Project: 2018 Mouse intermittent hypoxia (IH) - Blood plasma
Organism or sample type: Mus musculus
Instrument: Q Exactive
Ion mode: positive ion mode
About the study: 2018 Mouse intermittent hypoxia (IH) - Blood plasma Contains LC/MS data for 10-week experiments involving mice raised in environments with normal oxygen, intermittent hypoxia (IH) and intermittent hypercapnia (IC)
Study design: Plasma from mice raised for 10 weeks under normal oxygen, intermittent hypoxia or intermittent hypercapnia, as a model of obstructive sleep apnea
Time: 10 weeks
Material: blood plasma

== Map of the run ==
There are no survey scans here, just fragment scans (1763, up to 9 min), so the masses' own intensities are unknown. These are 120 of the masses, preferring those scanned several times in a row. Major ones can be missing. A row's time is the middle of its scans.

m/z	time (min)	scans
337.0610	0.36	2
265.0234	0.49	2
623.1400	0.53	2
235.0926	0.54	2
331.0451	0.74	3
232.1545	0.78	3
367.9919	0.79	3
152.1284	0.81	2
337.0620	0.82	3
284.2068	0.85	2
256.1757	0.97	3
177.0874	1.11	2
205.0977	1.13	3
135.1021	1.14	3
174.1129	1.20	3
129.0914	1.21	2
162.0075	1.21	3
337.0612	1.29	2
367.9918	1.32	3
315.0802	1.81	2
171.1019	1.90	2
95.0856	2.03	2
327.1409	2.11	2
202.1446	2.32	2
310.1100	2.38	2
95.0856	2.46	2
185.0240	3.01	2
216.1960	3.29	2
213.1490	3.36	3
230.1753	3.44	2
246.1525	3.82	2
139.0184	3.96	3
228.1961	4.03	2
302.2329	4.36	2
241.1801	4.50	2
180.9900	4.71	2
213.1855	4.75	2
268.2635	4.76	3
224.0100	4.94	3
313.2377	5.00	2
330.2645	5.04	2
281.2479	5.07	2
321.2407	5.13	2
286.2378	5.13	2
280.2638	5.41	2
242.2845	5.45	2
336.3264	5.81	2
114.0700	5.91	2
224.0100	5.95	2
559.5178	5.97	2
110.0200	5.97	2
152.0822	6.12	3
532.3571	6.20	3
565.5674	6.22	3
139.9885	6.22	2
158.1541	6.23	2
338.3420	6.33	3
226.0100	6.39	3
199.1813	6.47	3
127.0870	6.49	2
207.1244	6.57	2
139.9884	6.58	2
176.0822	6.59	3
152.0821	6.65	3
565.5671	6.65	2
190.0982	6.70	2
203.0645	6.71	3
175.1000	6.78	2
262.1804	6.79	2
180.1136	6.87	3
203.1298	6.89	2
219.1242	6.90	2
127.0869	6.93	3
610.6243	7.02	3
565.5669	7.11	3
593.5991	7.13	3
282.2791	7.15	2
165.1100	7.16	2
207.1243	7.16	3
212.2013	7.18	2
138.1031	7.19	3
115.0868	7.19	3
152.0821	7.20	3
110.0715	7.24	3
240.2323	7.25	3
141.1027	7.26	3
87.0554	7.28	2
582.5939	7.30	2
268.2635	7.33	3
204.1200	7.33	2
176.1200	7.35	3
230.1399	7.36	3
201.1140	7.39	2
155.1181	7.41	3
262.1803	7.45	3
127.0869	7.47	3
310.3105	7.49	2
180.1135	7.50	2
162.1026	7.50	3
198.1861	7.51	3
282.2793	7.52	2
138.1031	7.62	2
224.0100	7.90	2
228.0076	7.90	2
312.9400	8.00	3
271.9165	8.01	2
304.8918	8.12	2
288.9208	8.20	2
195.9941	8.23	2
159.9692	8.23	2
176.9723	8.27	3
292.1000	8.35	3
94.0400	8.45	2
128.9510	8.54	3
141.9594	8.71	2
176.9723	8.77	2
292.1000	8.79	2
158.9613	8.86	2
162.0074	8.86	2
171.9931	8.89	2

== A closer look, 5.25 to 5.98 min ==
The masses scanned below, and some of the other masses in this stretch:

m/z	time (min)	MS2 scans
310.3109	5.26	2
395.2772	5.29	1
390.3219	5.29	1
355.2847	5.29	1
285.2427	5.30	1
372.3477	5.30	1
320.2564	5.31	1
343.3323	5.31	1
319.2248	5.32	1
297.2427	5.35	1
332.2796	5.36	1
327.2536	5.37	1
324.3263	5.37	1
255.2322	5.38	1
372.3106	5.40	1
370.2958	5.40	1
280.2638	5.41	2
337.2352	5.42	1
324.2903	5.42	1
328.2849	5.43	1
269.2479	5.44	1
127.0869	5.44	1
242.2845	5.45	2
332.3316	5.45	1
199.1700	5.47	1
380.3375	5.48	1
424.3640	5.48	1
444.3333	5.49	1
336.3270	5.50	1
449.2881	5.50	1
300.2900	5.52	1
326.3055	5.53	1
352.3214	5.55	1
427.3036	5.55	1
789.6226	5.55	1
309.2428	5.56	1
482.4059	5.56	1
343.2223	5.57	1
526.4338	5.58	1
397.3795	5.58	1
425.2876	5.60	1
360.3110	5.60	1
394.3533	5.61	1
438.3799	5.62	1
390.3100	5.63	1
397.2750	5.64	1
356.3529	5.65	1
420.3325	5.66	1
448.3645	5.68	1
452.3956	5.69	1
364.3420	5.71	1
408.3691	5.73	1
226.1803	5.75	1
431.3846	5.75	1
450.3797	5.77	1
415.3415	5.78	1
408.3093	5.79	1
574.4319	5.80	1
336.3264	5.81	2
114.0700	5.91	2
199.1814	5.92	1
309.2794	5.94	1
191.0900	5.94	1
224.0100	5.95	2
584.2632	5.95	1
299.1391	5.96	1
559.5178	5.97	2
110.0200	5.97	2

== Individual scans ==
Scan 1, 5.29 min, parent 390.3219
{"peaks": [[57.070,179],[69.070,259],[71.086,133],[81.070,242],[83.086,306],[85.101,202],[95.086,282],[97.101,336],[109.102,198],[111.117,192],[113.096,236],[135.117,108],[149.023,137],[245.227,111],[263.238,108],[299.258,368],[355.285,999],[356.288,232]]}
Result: Probably MG 18:1;O, C21H40O5, as [M+NH4]+. Confidence 0.70.
Annotated peaks: 355.285: C21H39O4+; 299.258: C18H35O3+; 263.238: C18H31O+; 245.227: C18H29+; 135.117: C10H15+; 113.096: C7H13O+; 111.117: C8H15+; 109.102: C8H13+; 97.101: C7H13+; 95.086: C7H11+; 85.101: C6H13+; 83.086: C6H11+; 81.070: C6H9+; 71.086: C5H11+; 69.070: C5H9+; 57.070: C4H9+

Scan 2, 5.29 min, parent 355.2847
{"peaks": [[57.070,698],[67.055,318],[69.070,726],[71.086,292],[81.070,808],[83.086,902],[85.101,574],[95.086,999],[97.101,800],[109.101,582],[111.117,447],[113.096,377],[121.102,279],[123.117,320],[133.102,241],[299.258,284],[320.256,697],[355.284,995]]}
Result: Comes out with scan 1, and together they fit one molecule, C21H40O5, as [M+NH4]+ there and [M+H-H2O]+ here. That would make the ion C21H39O4+.
Annotated peaks: 355.284: C21H39O4+ (precursor); 299.258: C18H35O3+; 133.102: C10H13+; 123.117: C9H15+; 121.102: C9H13+; 113.096: C7H13O+; 111.117: C8H15+; 109.101: C8H13+; 97.101: C7H13+; 95.086: C7H11+; 85.101: C6H13+; 83.086: C6H11+; 81.070: C6H9+; 71.086: C5H11+; 69.070: C5H9+; 67.055: C5H7+; 57.070: C4H9+

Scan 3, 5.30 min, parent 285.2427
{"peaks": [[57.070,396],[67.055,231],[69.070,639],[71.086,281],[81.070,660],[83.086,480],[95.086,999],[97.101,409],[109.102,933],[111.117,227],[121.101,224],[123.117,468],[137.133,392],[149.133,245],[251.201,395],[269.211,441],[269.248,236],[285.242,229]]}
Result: Composition C17H33O3+; not identified further. A better scan would help confirm this. Confidence 0.98.
Annotated peaks: 285.242: C17H33O3+ (precursor); 269.211: C16H29O3+; 251.201: C16H27O2+; 149.133: C11H17+; 137.133: C10H17+; 123.117: C9H15+; 121.101: C9H13+; 111.117: C8H15+; 109.102: C8H13+; 97.101: C7H13+; 95.086: C7H11+; 83.086: C6H11+; 81.070: C6H9+; 71.086: C5H11+; 69.070: C5H9+; 67.055: C5H7+; 57.070: C4H9+

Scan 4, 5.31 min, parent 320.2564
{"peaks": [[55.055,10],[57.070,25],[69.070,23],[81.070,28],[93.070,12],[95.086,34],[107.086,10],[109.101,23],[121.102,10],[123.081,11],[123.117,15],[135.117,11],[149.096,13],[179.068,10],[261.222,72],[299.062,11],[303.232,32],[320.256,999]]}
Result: Composition C18H35NNaO2+; not identified further. This ion alone may not settle the call. Confidence 0.90.
Annotated peaks: 320.256: C18H35NNaO2+ (precursor); 261.222: C18H29O+; 149.096: C10H13O+; 135.117: C10H15+; 123.117: C9H15+; 123.081: C8H11O+; 121.102: C9H13+; 109.101: C8H13+; 107.086: C8H11+; 95.086: C7H11+; 93.070: C7H9+; 81.070: C6H9+; 69.070: C5H9+; 57.070: C4H9+; 55.055: C4H7+

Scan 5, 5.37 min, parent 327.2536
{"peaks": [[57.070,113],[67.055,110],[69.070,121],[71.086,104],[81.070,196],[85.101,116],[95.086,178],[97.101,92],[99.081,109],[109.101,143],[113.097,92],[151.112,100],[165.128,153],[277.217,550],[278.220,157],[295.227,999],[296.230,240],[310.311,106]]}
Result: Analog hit: FA 18:1;O methyl ester | [M+H-H2O]+ | delta +31.9898 | +O2. Ion formula C19H35O4+. The link is tentative.
Annotated peaks: 295.227: C18H31O3+; 277.217: C18H29O2+; 165.128: C11H17O+; 151.112: C10H15O+; 109.101: C8H13+; 97.101: C7H13+; 95.086: C7H11+; 85.101: C6H13+; 81.070: C6H9+; 71.086: C5H11+; 69.070: C5H9+; 67.055: C5H7+; 57.070: C4H9+

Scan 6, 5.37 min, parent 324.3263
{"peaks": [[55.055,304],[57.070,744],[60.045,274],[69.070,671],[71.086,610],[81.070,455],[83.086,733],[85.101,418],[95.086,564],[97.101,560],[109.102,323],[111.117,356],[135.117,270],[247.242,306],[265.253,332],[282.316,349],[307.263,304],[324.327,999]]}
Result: Composition C21H42NO+; not identified further. Confidence 0.93.
Annotated peaks: 324.327: C21H42NO+ (precursor); 282.316: C19H40N+; 265.253: C18H33O+; 247.242: C18H31+; 135.117: C10H15+; 111.117: C8H15+; 109.102: C8H13+; 97.101: C7H13+; 95.086: C7H11+; 85.101: C6H13+; 83.086: C6H11+; 81.070: C6H9+; 71.086: C5H11+; 69.070: C5H9+; 60.045: C2H6NO+; 57.070: C4H9+; 55.055: C4H7+

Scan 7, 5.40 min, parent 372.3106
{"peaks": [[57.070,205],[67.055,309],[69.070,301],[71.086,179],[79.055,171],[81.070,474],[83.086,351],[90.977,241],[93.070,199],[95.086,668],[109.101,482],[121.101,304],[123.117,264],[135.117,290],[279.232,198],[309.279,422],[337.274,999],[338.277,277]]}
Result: Composition C21H42NO4+; not identified further. Confidence 1.00.
Annotated peaks: 337.274: C21H37O3+; 309.279: C20H37O2+; 279.232: C18H31O2+; 135.117: C10H15+; 123.117: C9H15+; 121.101: C9H13+; 109.101: C8H13+; 95.086: C7H11+; 93.070: C7H9+; 83.086: C6H11+; 81.070: C6H9+; 79.055: C6H7+; 71.086: C5H11+; 69.070: C5H9+; 67.055: C5H7+; 57.070: C4H9+

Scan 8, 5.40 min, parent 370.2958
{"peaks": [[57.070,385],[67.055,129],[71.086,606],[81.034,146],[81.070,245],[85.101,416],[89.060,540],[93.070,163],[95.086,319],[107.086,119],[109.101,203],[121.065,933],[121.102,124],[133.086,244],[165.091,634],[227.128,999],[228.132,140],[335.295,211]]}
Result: Ion C21H40NO4+, likely [M+NH4]+ of C21H36O4; structure open. Confidence 0.92.
Annotated peaks: 227.128: C12H19O4+; 165.091: C10H13O2+; 121.102: C9H13+; 121.065: C8H9O+; 109.101: C8H13+; 107.086: C8H11+; 95.086: C7H11+; 93.070: C7H9+; 85.101: C6H13+; 81.070: C6H9+; 81.034: C5H5O+; 71.086: C5H11+; 67.055: C5H7+; 57.070: C4H9+

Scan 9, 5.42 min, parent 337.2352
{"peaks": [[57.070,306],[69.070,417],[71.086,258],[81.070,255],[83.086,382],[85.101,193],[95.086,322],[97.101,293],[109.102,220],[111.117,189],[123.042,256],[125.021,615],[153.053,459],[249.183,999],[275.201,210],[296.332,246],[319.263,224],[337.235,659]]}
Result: Composition C18H34NaO4+; not identified further. This ion alone may not settle the call. Confidence 0.95.
Annotated peaks: 337.235: C18H34NaO4+ (precursor); 249.183: C14H26NaO2+; 153.053: C6H10NaO3+; 125.021: C4H6NaO3+; 123.042: C5H8NaO2+; 111.117: C8H15+; 109.102: C8H13+; 97.101: C7H13+; 95.086: C7H11+; 85.101: C6H13+; 83.086: C6H11+; 81.070: C6H9+; 71.086: C5H11+; 69.070: C5H9+; 57.070: C4H9+

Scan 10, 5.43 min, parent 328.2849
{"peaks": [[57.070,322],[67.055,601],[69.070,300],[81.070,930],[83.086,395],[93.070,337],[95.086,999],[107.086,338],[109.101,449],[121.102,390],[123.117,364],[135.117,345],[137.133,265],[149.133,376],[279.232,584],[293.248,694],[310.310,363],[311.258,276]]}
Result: Ion C19H38NO3+, likely [M+NH4]+ of C19H34O3; structure open. Confidence 0.98.
Annotated peaks: 311.258: C19H35O3+; 293.248: C19H33O2+; 279.232: C18H31O2+; 149.133: C11H17+; 137.133: C10H17+; 135.117: C10H15+; 123.117: C9H15+; 121.102: C9H13+; 109.101: C8H13+; 107.086: C8H11+; 95.086: C7H11+; 93.070: C7H9+; 83.086: C6H11+; 81.070: C6H9+; 69.070: C5H9+; 67.055: C5H7+; 57.070: C4H9+

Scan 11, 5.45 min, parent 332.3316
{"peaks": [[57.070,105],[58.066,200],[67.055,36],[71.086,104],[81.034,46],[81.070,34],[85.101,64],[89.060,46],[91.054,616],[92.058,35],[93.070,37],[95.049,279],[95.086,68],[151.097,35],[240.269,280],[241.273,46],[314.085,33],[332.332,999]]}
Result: Composition C23H42N+; not identified further. Confidence 1.00. Class: Benzene and substituted derivatives.
Annotated peaks: 332.332: C23H42N+ (precursor); 240.269: C16H34N+; 95.086: C7H11+; 93.070: C7H9+; 91.054: C7H7+; 85.101: C6H13+; 81.070: C6H9+; 71.086: C5H11+; 67.055: C5H7+; 58.066: C3H8N+; 57.070: C4H9+

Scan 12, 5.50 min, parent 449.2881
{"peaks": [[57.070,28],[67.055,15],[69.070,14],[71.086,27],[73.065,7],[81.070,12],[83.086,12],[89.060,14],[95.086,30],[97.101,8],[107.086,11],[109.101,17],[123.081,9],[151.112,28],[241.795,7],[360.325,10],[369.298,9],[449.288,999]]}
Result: Composition C24H42NaO6+; not identified further. This ion alone may not settle the call. Confidence 0.93.
Annotated peaks: 449.288: C24H42NaO6+ (precursor); 151.112: C10H15O+; 123.081: C8H11O+; 109.101: C8H13+; 107.086: C8H11+; 97.101: C7H13+; 95.086: C7H11+; 83.086: C6H11+; 81.070: C6H9+; 73.065: C4H9O+; 71.086: C5H11+; 69.070: C5H9+; 67.055: C5H7+; 57.070: C4H9+

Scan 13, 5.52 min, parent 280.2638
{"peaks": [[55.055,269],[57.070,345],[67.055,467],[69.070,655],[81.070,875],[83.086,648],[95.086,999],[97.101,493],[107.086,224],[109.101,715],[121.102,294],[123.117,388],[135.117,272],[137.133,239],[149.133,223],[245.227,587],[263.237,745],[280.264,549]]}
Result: Tentatively the lipid FA 18:2 amide (C18H33NO, [M+H]+). Confidence 0.66.
Annotated peaks: 280.264: C18H34NO+ (precursor); 263.237: C18H31O+; 245.227: C18H29+; 149.133: C11H17+; 137.133: C10H17+; 135.117: C10H15+; 123.117: C9H15+; 121.102: C9H13+; 109.101: C8H13+; 107.086: C8H11+; 97.101: C7H13+; 95.086: C7H11+; 83.086: C6H11+; 81.070: C6H9+; 69.070: C5H9+; 67.055: C5H7+; 57.070: C4H9+; 55.055: C4H7+

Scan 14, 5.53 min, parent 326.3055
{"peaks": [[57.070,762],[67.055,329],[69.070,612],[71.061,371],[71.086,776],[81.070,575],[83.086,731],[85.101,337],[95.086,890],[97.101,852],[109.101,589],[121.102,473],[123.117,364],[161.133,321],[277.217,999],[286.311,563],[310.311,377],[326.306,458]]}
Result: Composition C20H40NO2+; not identified further. Confidence 0.97.
Annotated peaks: 326.306: C20H40NO2+ (precursor); 161.133: C12H17+; 123.117: C9H15+; 121.102: C9H13+; 109.101: C8H13+; 97.101: C7H13+; 95.086: C7H11+; 85.101: C6H13+; 83.086: C6H11+; 81.070: C6H9+; 71.086: C5H11+; 69.070: C5H9+; 67.055: C5H7+; 57.070: C4H9+

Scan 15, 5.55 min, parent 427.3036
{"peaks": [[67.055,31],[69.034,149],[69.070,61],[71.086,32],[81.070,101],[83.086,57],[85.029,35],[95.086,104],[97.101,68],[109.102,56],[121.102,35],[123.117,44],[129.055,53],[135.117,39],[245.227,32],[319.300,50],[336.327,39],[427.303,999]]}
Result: Fragments with one fitting formula: 135.117 C10H15+, 129.055 C6H9O3+, 123.117 C9H15+, 121.102 C9H13+, 109.102 C8H13+, 97.101 C7H13+, 95.086 C7H11+, 85.029 C4H5O2+, 83.086 C6H11+, 81.070 C6H9+, 71.086 C5H11+, 69.070 C5H9+, 69.034 C4H5O+, 67.055 C5H7+. Candidate ion formulas, none certain: C22H44NaO6+, score 0.18.

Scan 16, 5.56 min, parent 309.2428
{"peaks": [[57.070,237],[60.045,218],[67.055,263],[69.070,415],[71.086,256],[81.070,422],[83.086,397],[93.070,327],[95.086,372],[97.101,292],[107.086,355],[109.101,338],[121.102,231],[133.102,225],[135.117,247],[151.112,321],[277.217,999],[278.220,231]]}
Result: Composition C19H33O3+; not identified further. Confidence 0.99. Class: Fatty Acyls.
Annotated peaks: 277.217: C18H29O2+; 151.112: C10H15O+; 135.117: C10H15+; 133.102: C10H13+; 121.102: C9H13+; 109.101: C8H13+; 107.086: C8H11+; 97.101: C7H13+; 95.086: C7H11+; 93.070: C7H9+; 83.086: C6H11+; 81.070: C6H9+; 71.086: C5H11+; 69.070: C5H9+; 67.055: C5H7+; 57.070: C4H9+

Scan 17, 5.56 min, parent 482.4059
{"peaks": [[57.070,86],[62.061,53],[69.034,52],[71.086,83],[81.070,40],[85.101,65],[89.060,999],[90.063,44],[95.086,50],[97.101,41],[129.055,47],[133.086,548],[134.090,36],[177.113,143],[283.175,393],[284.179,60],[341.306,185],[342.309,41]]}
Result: Ion C25H56NO7+, likely [M+NH4]+ of C25H52O7; structure open. Confidence 0.83.
Annotated peaks: 283.175: C12H27O7+; 129.055: C6H9O3+; 97.101: C7H13+; 95.086: C7H11+; 85.101: C6H13+; 81.070: C6H9+; 71.086: C5H11+; 69.034: C4H5O+; 57.070: C4H9+
Structure candidates for C25H52O7 [M+NH4]+, most likely first: CCCCCCCCCCCCCOCCOCCOCCOCCOCCOCCO: 0.13; CCCCCCCCCCCC(C)OCCOCCOCCOCCOCCOCCO (in silico): 0.07; not listed: 0.80

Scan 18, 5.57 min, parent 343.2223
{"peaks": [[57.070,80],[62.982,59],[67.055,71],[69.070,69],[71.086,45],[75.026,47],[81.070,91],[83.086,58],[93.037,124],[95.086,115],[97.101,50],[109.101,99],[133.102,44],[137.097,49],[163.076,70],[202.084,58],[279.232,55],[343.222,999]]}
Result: Fragments with one fitting formula: 137.097 C9H13O+, 133.102 C10H13+, 109.101 C8H13+, 97.101 C7H13+, 95.086 C7H11+, 83.086 C6H11+, 81.070 C6H9+, 71.086 C5H11+, 69.070 C5H9+, 67.055 C5H7+, 57.070 C4H9+.

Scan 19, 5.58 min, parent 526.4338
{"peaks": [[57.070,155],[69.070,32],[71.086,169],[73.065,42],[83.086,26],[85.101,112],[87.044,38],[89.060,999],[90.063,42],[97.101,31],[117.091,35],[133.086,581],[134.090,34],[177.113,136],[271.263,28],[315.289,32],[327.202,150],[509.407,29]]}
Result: [M+NH4]+ of C27H56O8; a weak lead is CCCCCCCCCCCCCOCCOCCOCCOCCOCCOCCOCCO or something close to it. Confidence 0.69. Class: Organooxygen compounds.
Annotated peaks: 327.202: C14H31O8+; 85.101: C6H13+; 73.065: C4H9O+; 71.086: C5H11+; 57.070: C4H9+

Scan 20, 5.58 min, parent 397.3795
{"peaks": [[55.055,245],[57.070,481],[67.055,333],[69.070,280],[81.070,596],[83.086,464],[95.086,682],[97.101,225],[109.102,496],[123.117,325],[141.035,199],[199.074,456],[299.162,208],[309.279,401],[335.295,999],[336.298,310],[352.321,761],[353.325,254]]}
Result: Composition C24H49N2O2+; not identified further. This ion alone may not settle the call. Confidence 0.96.
Annotated peaks: 352.321: C22H42NO2+; 309.279: C20H37O2+; 123.117: C9H15+; 109.102: C8H13+; 97.101: C7H13+; 95.086: C7H11+; 83.086: C6H11+; 81.070: C6H9+; 69.070: C5H9+; 67.055: C5H7+; 57.070: C4H9+; 55.055: C4H7+

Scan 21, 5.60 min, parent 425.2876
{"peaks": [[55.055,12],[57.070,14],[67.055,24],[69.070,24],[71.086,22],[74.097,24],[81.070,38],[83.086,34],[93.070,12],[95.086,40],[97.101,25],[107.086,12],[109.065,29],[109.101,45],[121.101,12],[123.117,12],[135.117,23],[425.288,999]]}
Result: Ion C22H42NaO6+, likely [M+Na]+ of C22H42O6; structure open. Confidence 0.81.
Annotated peaks: 425.288: C22H42NaO6+ (precursor); 135.117: C10H15+; 123.117: C9H15+; 121.101: C9H13+; 109.101: C8H13+; 109.065: C7H9O+; 107.086: C8H11+; 97.101: C7H13+; 95.086: C7H11+; 93.070: C7H9+; 83.086: C6H11+; 81.070: C6H9+; 71.086: C5H11+; 69.070: C5H9+; 67.055: C5H7+; 57.070: C4H9+; 55.055: C4H7+

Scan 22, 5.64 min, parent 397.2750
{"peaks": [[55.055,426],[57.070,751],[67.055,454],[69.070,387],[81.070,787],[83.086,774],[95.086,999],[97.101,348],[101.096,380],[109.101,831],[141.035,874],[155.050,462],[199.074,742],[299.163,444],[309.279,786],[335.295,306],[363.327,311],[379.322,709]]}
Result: Fragments with one fitting formula: 109.101 C8H13+, 101.096 C6H13O+, 97.101 C7H13+, 95.086 C7H11+, 83.086 C6H11+, 81.070 C6H9+, 69.070 C5H9+, 67.055 C5H7+, 57.070 C4H9+, 55.055 C4H7+.

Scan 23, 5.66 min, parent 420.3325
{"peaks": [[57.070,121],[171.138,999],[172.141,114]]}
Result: Elutes with scan 21, and the two masses fit one molecule, C22H42O6, as [M+Na]+ there and [M+NH4]+ here. Likely Triethylene glycol bis(2-ethylhexanoate), CCCCC(CC)C(=O)OCCOCCOCCOC(=O)C(CC)CCCC (C22H42O6, [M+NH4]+). Confidence 0.86.
Annotated peaks: 171.138: C10H19O2+; 57.070: C4H9+
Structure candidates for C22H42O6 [M+NH4]+, most likely first: Triethylene glycol bis(2-ethylhexanoate), CCCCC(CC)C(=O)OCCOCCOCCOC(=O)C(CC)CCCC: 0.86; not listed: 0.14

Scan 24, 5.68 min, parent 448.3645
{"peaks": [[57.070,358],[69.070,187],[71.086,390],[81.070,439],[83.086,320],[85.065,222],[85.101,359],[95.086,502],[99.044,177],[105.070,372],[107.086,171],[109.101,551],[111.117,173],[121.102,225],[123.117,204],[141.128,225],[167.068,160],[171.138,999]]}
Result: Candidate ion formulas, none certain: C24H50NO6+, score 0.61. If right, neutral C24H46O6, [M+NH4]+. If C24H50NO6+: assigned product ions: 171.138 C10H19O2+, 141.128 C9H17O+, 123.117 C9H15+, 121.102 C9H13+, 111.117 C8H15+, 109.101 C8H13+, 107.086 C8H11+, 105.070 C8H9+, 99.044 C5H7O2+, 95.086 C7H11+, 85.101 C6H13+, 85.065 C5H9O+, 83.086 C6H11+, 81.070 C6H9+, 71.086 C5H11+, 69.070 C5H9+, 57.070 C4H9+.

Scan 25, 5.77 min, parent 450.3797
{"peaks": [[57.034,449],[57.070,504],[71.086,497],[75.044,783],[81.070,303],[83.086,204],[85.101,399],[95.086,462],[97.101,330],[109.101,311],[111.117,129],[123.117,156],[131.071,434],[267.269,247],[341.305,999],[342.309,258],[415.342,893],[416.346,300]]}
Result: [M+NH4]+ of C24H48O6; a weak lead is 3-(2,3-Dihydroxypropoxy)-2-hydroxypropyl stearate, CCCCCCCCCCCCCCCCCC(=O)OCC(O)COCC(O)CO or something close to it. Confidence 0.53.
Annotated peaks: 415.342: C24H47O5+; 341.305: C21H41O3+; 131.071: C6H11O3+; 123.117: C9H15+; 111.117: C8H15+; 109.101: C8H13+; 97.101: C7H13+; 95.086: C7H11+; 85.101: C6H13+; 83.086: C6H11+; 81.070: C6H9+; 75.044: C3H7O2+; 71.086: C5H11+; 57.070: C4H9+; 57.034: C3H5O+

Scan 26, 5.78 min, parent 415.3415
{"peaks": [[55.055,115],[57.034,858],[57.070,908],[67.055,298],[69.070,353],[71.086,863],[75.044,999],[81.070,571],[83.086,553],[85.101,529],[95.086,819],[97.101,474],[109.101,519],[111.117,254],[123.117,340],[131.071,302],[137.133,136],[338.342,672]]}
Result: Comes out with scan 25, and the two masses fit one molecule, C24H48O6, as [M+NH4]+ there and [M+H-H2O]+ here. The ion is then C24H47O5+.
Annotated peaks: 137.133: C10H17+; 131.071: C6H11O3+; 123.117: C9H15+; 111.117: C8H15+; 109.101: C8H13+; 97.101: C7H13+; 95.086: C7H11+; 85.101: C6H13+; 83.086: C6H11+; 81.070: C6H9+; 75.044: C3H7O2+; 71.086: C5H11+; 69.070: C5H9+; 67.055: C5H7+; 57.070: C4H9+; 57.034: C3H5O+; 55.055: C4H7+
Structure candidates for C24H48O6 [M+H-H2O]+, most likely first: 3-(2,3-Dihydroxypropoxy)-2-hydroxypropyl stearate, CCCCCCCCCCCCCCCCCC(=O)OCC(O)COCC(O)CO: 0.11; [2-(2,3-dihydroxypropoxy)-3-hydroxypropyl] octadecanoate, CCCCCCCCCCCCCCCCCC(=O)OCC(CO)OCC(O)CO: 0.03; not listed: 0.86

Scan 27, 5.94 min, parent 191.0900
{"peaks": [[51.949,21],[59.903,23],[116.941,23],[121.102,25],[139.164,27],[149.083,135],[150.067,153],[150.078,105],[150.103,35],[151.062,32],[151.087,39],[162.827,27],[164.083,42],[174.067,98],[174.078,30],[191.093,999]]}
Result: Ion formula probably C9H11N4O+. Confidence 0.83.
Annotated peaks: 191.093: C9H11N4O+ (precursor); 174.067: C9H8N3O+; 164.083: C8H10N3O+; 151.087: C8H11N2O+; 151.062: C6H7N4O+; 150.067: C7H8N3O+; 149.083: C7H9N4+

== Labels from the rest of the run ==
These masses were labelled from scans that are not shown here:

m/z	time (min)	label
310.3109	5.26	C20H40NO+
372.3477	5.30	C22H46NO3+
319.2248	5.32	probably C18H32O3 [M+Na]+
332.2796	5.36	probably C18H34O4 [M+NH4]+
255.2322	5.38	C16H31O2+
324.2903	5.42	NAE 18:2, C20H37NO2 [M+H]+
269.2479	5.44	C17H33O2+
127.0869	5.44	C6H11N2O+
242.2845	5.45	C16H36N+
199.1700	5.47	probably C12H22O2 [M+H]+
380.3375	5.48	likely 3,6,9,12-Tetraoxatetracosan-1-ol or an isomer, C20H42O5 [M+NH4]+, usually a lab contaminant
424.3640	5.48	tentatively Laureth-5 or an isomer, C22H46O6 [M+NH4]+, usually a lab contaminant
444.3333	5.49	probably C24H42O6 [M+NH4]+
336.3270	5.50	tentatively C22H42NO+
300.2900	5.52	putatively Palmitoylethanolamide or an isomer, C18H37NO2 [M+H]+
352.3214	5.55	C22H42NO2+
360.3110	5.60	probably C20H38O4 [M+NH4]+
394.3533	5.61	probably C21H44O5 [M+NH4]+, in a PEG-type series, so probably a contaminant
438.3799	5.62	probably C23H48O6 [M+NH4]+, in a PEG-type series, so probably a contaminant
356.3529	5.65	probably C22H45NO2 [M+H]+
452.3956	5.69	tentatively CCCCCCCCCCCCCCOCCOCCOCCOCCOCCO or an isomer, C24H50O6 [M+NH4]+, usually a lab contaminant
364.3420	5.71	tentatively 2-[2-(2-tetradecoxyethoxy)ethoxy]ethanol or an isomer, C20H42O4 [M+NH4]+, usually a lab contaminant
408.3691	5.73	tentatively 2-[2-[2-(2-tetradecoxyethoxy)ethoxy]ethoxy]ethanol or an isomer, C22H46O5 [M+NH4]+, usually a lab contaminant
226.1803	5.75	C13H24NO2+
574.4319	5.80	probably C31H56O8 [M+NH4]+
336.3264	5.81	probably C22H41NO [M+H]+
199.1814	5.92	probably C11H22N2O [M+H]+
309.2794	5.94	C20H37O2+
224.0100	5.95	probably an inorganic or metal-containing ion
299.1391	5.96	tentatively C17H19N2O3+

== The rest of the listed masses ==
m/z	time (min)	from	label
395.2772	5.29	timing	probably [M+Na]+ of the molecule that gives 390.3219 (likely MG 18:1;O)
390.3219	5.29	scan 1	likely MG 18:1;O, C21H40O5 [M+NH4]+
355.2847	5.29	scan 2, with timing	probably [M+H-H2O]+ of the molecule that gives 390.3219 (likely MG 18:1;O)
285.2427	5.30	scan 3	probably C17H33O3+
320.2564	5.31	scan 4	probably C18H35NNaO2+
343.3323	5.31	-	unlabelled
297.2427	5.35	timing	probably [M+H]+ of the molecule that gives 319.2248 (C18H32O3)
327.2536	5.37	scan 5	C19H35O4+
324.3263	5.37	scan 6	C21H42NO+
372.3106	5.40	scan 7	C21H42NO4+
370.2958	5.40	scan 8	probably C21H36O4 [M+NH4]+
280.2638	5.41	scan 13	tentatively FA 18:2 amide, C18H33NO [M+H]+
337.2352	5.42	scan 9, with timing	probably [M+Na]+ of the molecule that gives 332.2796 (C18H34O4)
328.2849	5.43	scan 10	probably C19H34O3 [M+NH4]+
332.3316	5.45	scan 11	C23H42N+
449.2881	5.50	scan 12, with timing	probably [M+Na]+ of the molecule that gives 444.3333 (C24H42O6)
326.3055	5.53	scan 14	C20H40NO2+
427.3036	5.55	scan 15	unlabelled
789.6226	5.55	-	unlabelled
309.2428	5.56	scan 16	C19H33O3+
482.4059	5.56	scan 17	probably C25H52O7 [M+NH4]+, in a PEG-type series, so probably a contaminant
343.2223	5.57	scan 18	unlabelled
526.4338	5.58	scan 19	tentatively CCCCCCCCCCCCCOCCOCCOCCOCCOCCOCCOCCO or an isomer, C27H56O8 [M+NH4]+, usually a lab contaminant
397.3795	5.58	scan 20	probably C24H49N2O2+
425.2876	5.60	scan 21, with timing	probably [M+Na]+ of the molecule that gives 420.3325 (likely Triethylene glycol bis(2-ethylhexanoate)), usually a lab contaminant
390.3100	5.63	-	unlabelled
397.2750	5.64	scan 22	unlabelled
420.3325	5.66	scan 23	likely Triethylene glycol bis(2-ethylhexanoate), C22H42O6 [M+NH4]+, usually a lab contaminant
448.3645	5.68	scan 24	unlabelled
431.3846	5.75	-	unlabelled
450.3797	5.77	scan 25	tentatively 3-(2,3-Dihydroxypropoxy)-2-hydroxypropyl stearate or an isomer, C24H48O6 [M+NH4]+, usually a lab contaminant
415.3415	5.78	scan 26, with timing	probably [M+H-H2O]+ of the molecule that gives 450.3797 (C24H48O6), usually a lab contaminant
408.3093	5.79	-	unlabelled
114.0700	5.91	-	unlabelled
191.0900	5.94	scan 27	tentatively C9H11N4O+
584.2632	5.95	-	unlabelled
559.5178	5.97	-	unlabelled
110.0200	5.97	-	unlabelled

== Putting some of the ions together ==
- At 5.29 min, 3 masses probably come from one molecule, likely MG 18:1;O (C21H40O5): 390.3219 [M+NH4]+, 395.2772 [M+Na]+ and 355.2847 [M+H-H2O]+.
- At 5.32 min, 2 masses probably come from one molecule, C18H32O3: 319.2248 [M+Na]+ and 297.2427 [M+H]+.
- At 5.36 min, 2 masses probably come from one molecule, C18H34O4: 332.2796 [M+NH4]+ and 337.2352 [M+Na]+.
- At 5.49 min, 2 masses probably come from one molecule, C24H42O6: 444.3333 [M+NH4]+ and 449.2881 [M+Na]+.
- At 5.66 min, 2 masses probably come from one molecule, likely Triethylene glycol bis(2-ethylhexanoate) (C22H42O6), usually a lab contaminant: 420.3325 [M+NH4]+ and 425.2876 [M+Na]+.
- At 5.77 min, 2 masses probably come from one molecule, tentatively 3-(2,3-Dihydroxypropoxy)-2-hydroxypropyl stearate or an isomer (C24H48O6), usually a lab contaminant: 450.3797 [M+NH4]+ and 415.3415 [M+H-H2O]+.